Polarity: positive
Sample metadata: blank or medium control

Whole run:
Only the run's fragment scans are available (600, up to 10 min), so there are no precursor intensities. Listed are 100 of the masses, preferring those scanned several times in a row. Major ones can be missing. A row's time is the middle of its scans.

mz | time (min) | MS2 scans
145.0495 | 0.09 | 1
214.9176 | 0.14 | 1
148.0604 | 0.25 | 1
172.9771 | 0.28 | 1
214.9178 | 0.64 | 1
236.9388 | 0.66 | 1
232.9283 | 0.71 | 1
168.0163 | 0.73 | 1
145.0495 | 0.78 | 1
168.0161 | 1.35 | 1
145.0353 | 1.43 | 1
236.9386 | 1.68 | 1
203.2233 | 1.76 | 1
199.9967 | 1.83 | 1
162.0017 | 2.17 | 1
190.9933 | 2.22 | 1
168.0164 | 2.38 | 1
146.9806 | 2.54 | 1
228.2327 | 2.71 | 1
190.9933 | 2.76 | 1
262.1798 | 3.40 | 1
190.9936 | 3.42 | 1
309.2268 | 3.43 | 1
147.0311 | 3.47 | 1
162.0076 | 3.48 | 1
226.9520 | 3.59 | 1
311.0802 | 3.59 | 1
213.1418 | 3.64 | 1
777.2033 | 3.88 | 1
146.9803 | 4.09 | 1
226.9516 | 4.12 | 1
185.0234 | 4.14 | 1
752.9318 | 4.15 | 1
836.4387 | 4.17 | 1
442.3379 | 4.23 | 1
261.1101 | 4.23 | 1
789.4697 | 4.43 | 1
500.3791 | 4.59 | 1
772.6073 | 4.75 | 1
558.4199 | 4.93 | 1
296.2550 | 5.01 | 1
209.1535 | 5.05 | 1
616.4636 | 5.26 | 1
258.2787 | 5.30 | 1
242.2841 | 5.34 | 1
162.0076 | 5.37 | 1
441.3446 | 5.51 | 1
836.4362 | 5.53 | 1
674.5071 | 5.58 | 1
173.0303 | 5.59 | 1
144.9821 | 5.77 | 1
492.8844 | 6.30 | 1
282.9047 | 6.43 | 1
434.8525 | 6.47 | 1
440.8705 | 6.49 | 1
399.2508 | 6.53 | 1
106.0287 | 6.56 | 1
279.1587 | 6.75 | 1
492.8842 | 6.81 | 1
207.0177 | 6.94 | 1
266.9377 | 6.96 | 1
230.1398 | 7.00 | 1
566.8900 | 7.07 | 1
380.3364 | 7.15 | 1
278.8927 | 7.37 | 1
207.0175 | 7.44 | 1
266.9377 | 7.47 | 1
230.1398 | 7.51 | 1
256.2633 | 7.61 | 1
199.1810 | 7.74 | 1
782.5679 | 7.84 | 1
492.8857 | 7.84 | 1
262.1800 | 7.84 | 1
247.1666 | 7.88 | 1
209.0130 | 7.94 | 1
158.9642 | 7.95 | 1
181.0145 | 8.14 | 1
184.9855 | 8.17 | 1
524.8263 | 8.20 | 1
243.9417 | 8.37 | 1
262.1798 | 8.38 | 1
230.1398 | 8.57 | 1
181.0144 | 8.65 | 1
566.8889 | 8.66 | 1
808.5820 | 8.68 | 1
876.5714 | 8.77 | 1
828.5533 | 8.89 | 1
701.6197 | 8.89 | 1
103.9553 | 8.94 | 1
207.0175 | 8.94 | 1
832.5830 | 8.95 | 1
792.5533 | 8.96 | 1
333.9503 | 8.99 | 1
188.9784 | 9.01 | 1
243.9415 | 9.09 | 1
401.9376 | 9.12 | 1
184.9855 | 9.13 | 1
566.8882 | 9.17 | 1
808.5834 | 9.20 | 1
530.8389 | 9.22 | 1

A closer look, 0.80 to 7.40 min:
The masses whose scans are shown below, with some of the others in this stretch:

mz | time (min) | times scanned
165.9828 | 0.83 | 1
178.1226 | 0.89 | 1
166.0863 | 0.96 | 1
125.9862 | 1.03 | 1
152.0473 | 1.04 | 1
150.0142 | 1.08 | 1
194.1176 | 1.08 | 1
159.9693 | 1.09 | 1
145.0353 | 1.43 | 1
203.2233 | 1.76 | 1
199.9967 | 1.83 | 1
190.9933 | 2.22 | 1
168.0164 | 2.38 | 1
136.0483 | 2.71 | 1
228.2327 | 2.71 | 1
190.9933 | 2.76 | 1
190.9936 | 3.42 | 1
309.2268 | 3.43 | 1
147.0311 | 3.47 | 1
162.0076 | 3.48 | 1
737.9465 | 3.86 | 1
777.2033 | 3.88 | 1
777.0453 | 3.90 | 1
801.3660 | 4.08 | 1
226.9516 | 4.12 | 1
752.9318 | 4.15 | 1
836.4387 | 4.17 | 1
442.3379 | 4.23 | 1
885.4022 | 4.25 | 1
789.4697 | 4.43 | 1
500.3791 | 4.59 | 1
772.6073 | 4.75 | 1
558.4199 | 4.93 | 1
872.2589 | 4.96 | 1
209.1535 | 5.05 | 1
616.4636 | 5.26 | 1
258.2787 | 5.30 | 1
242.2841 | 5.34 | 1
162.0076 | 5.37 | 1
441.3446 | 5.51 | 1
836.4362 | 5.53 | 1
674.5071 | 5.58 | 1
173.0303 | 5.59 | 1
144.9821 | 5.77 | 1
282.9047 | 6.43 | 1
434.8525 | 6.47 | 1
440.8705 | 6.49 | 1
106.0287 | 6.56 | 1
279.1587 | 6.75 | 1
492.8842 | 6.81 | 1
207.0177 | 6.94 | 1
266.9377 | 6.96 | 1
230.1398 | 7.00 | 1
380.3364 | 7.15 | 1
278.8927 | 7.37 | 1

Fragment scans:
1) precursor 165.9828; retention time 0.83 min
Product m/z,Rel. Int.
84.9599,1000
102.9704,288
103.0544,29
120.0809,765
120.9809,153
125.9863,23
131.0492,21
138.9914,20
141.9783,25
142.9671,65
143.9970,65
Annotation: Reads as inorganic or metal-containing ion. A better scan would help confirm this. Confidence 0.78.

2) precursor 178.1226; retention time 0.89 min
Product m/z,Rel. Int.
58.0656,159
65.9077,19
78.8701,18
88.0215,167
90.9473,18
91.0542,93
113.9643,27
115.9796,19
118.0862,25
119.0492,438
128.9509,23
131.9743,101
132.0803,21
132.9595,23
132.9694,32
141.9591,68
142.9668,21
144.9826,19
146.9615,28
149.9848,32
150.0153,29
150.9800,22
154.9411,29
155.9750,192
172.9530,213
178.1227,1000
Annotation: Neutral losses: C3H9N to 119.0492. Peaks explained: 119.0492 C8H7O+, 91.0542 C7H7+, 58.0656 C3H8N+. Best ion formula, uncertain: C11H16NO+.

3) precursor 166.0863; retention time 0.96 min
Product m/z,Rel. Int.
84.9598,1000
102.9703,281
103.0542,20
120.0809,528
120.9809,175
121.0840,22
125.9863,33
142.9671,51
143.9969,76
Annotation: Neutral losses: CH2O2 to 120.0809. Ion formula C9H12NO2+; adduct and structure open. Much of the strong signal is not assigned to this ion.

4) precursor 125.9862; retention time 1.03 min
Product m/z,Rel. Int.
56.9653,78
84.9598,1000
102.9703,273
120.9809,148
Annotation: Likely calcium adduct ion: CaC3H4NO2+. Confidence 0.65.

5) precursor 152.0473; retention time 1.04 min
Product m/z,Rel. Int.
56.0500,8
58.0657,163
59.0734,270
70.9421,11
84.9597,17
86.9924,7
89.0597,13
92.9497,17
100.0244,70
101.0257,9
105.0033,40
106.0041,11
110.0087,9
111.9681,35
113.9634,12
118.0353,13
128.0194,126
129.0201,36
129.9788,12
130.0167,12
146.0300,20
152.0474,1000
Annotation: Best ion formula, uncertain: C6H11KNO+. This ion alone may not settle the call. Confidence 0.86.

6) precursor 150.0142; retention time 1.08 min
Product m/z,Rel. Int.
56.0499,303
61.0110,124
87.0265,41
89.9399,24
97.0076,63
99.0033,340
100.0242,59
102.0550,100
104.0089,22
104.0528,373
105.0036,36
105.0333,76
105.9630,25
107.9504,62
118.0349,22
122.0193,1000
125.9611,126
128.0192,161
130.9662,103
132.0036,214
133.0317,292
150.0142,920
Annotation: Neutral losses: H2O to 132.0036, CO to 122.0193. Formula: undetermined. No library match.

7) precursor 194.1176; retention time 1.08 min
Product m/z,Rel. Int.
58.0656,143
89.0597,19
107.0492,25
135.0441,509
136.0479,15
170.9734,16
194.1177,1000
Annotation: Neutral losses: C3H9N to 135.0441. Assigned product ions: 135.0441 C8H7O2+, 107.0492 C7H7O+, 58.0656 C3H8N+. [M]+ of C11H16NO2; best candidate, uncertain: (4-carboxyphenyl)methyl-trimethylazanium, C[N+](C)(C)Cc1ccc(C(=O)O)cc1. Confidence 0.58.
Possible structures for C11H16NO2 [M]+ (probability):
  0.58 (4-carboxyphenyl)methyl-trimethylazanium, C[N+](C)(C)Cc1ccc(C(=O)O)cc1
  0.06 (3-carboxyphenyl)methyl-trimethylazanium, C[N+](C)(C)Cc1cccc(C(=O)O)c1
  0.36 other

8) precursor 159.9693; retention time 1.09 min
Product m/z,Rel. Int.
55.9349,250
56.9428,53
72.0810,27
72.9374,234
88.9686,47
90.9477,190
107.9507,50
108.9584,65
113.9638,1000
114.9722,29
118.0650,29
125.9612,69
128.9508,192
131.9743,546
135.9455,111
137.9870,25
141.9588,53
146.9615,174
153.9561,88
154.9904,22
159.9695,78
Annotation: Reads as inorganic or metal-containing ion. Confidence 0.80.

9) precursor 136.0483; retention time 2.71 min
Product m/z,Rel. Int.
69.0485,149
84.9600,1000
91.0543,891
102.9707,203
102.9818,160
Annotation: Ion formula C4H7N3NaO+; adduct and structure open. This ion alone may not settle the call.

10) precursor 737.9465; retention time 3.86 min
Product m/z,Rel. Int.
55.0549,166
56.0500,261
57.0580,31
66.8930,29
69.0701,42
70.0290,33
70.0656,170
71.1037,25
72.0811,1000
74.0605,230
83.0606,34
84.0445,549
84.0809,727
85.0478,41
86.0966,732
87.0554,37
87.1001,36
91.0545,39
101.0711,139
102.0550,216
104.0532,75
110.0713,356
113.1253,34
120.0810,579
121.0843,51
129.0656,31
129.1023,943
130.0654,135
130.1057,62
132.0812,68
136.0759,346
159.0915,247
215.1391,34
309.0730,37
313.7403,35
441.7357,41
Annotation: Formula: undetermined. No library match.

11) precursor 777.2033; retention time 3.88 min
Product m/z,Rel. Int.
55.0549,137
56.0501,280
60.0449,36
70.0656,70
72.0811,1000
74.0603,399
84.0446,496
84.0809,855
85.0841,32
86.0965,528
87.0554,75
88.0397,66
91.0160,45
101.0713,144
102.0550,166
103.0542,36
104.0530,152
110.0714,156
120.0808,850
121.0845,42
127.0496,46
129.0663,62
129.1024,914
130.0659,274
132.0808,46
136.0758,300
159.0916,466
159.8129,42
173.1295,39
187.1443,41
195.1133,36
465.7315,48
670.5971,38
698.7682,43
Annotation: Formula: undetermined. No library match.

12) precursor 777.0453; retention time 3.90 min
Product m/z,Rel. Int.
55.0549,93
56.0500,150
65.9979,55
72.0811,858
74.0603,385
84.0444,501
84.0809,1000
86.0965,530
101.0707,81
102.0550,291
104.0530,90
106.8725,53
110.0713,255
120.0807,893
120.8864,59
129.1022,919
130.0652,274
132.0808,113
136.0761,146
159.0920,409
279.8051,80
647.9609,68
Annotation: Formula: undetermined. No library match.

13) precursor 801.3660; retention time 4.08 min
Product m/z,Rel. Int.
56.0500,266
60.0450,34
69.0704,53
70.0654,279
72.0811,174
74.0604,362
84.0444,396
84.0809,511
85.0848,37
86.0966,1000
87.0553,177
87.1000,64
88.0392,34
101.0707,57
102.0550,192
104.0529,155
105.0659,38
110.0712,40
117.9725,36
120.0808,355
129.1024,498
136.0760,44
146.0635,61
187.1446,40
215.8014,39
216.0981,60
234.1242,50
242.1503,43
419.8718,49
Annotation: Formula: undetermined. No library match.

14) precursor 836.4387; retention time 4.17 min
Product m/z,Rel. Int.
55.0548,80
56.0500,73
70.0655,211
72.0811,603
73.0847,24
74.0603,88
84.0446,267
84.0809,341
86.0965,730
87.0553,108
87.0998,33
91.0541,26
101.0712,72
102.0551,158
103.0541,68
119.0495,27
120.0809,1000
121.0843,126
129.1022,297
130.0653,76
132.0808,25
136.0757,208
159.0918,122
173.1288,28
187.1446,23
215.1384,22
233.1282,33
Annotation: Best ion formula, uncertain: C39H62N7O13+. A better scan would help confirm this. Confidence 0.84.

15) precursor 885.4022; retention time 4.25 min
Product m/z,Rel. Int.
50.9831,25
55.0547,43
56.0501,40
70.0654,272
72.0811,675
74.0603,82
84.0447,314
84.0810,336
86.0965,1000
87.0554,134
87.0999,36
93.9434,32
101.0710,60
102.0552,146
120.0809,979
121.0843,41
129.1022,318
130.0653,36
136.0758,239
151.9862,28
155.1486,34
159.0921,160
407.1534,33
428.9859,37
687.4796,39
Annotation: Formula: undetermined. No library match.

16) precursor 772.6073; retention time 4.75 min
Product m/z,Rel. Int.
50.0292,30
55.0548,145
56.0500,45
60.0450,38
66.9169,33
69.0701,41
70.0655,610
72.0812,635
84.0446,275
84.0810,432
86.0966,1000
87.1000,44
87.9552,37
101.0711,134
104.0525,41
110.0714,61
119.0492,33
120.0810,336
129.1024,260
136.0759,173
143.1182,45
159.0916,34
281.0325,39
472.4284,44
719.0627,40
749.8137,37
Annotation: Formula: undetermined. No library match.

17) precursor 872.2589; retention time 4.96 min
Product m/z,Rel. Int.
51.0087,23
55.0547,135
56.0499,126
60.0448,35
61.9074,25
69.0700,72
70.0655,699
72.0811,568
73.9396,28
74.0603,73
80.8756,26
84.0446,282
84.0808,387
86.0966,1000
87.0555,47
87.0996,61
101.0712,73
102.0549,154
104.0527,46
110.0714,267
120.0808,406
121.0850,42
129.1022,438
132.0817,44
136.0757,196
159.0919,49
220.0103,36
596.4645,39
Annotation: Formula: undetermined. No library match.

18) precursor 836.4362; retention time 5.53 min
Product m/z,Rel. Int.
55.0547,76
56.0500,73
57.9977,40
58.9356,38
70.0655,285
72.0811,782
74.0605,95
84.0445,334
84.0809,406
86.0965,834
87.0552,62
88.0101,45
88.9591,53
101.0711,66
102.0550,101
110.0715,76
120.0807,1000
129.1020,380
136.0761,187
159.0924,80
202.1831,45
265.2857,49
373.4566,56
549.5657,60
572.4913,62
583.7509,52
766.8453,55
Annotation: Formula: undetermined. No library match.

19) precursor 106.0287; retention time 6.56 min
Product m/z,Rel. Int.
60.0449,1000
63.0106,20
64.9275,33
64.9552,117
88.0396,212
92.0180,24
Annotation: Best ion formula, uncertain: C6H4NO+. This ion alone may not settle the call. Much of the strong signal is not assigned to this ion.

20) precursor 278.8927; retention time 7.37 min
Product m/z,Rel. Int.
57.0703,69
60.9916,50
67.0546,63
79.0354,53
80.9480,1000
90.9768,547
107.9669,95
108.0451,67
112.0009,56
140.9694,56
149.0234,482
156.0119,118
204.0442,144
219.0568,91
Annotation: Formula: undetermined. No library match.

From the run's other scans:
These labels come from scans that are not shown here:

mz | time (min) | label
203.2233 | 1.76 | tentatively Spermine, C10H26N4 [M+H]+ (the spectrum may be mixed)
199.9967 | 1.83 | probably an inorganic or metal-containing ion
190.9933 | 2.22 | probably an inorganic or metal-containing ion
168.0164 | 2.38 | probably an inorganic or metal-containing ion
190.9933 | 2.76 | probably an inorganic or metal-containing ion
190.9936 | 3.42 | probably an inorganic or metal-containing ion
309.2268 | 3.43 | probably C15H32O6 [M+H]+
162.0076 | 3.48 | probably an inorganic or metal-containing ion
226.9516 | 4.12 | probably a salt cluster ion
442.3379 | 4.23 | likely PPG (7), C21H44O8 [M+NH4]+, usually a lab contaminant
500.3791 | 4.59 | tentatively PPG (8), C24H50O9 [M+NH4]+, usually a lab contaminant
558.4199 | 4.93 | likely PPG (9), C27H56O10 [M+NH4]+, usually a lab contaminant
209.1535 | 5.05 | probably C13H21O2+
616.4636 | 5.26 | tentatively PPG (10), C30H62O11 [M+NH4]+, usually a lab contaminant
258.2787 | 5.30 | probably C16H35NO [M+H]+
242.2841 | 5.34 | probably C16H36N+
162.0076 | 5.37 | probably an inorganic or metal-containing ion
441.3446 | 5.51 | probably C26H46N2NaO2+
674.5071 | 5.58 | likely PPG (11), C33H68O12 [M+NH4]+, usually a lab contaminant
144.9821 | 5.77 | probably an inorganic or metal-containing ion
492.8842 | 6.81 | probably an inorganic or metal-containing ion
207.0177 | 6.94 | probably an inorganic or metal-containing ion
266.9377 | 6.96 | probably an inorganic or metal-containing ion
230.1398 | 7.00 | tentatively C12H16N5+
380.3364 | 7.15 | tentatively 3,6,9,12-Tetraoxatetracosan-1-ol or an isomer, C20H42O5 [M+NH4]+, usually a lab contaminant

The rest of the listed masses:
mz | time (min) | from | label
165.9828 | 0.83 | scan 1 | probably an inorganic or metal-containing ion
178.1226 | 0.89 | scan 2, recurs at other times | tentatively C11H16NO+ (perhaps background, or a peak's tail)
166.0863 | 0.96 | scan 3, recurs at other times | probably C9H12NO2+ (the spectrum may be mixed) (perhaps background, or a peak's tail)
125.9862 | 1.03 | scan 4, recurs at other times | probably a calcium adduct ion (perhaps background, or a peak's tail)
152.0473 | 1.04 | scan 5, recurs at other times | tentatively C6H11KNO+ (perhaps background, or a peak's tail)
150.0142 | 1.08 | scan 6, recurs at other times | unknown (perhaps background, or a peak's tail)
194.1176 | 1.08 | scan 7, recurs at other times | tentatively (4-carboxyphenyl)methyl-trimethylazanium, C11H16NO2 [M]+, usually a lab contaminant (perhaps background, or a peak's tail)
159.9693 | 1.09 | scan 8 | probably an inorganic or metal-containing ion
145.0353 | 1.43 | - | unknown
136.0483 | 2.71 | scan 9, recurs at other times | probably C4H7N3NaO+ (perhaps background, or a peak's tail)
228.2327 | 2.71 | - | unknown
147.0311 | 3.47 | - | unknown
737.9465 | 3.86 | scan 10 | unknown
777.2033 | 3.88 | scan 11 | unknown
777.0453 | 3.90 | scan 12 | unknown
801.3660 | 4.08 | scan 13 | unknown
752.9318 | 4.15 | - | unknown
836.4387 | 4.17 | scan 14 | tentatively C39H62N7O13+
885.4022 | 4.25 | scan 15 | unknown
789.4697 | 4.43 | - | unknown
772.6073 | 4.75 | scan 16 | unknown
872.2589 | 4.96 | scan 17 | unknown
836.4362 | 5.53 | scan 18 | unknown
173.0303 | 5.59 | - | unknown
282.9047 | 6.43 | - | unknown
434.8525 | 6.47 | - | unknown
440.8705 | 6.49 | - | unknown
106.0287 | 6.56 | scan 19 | tentatively C6H4NO+ (the spectrum may be mixed)
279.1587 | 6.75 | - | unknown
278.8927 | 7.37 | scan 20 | unknown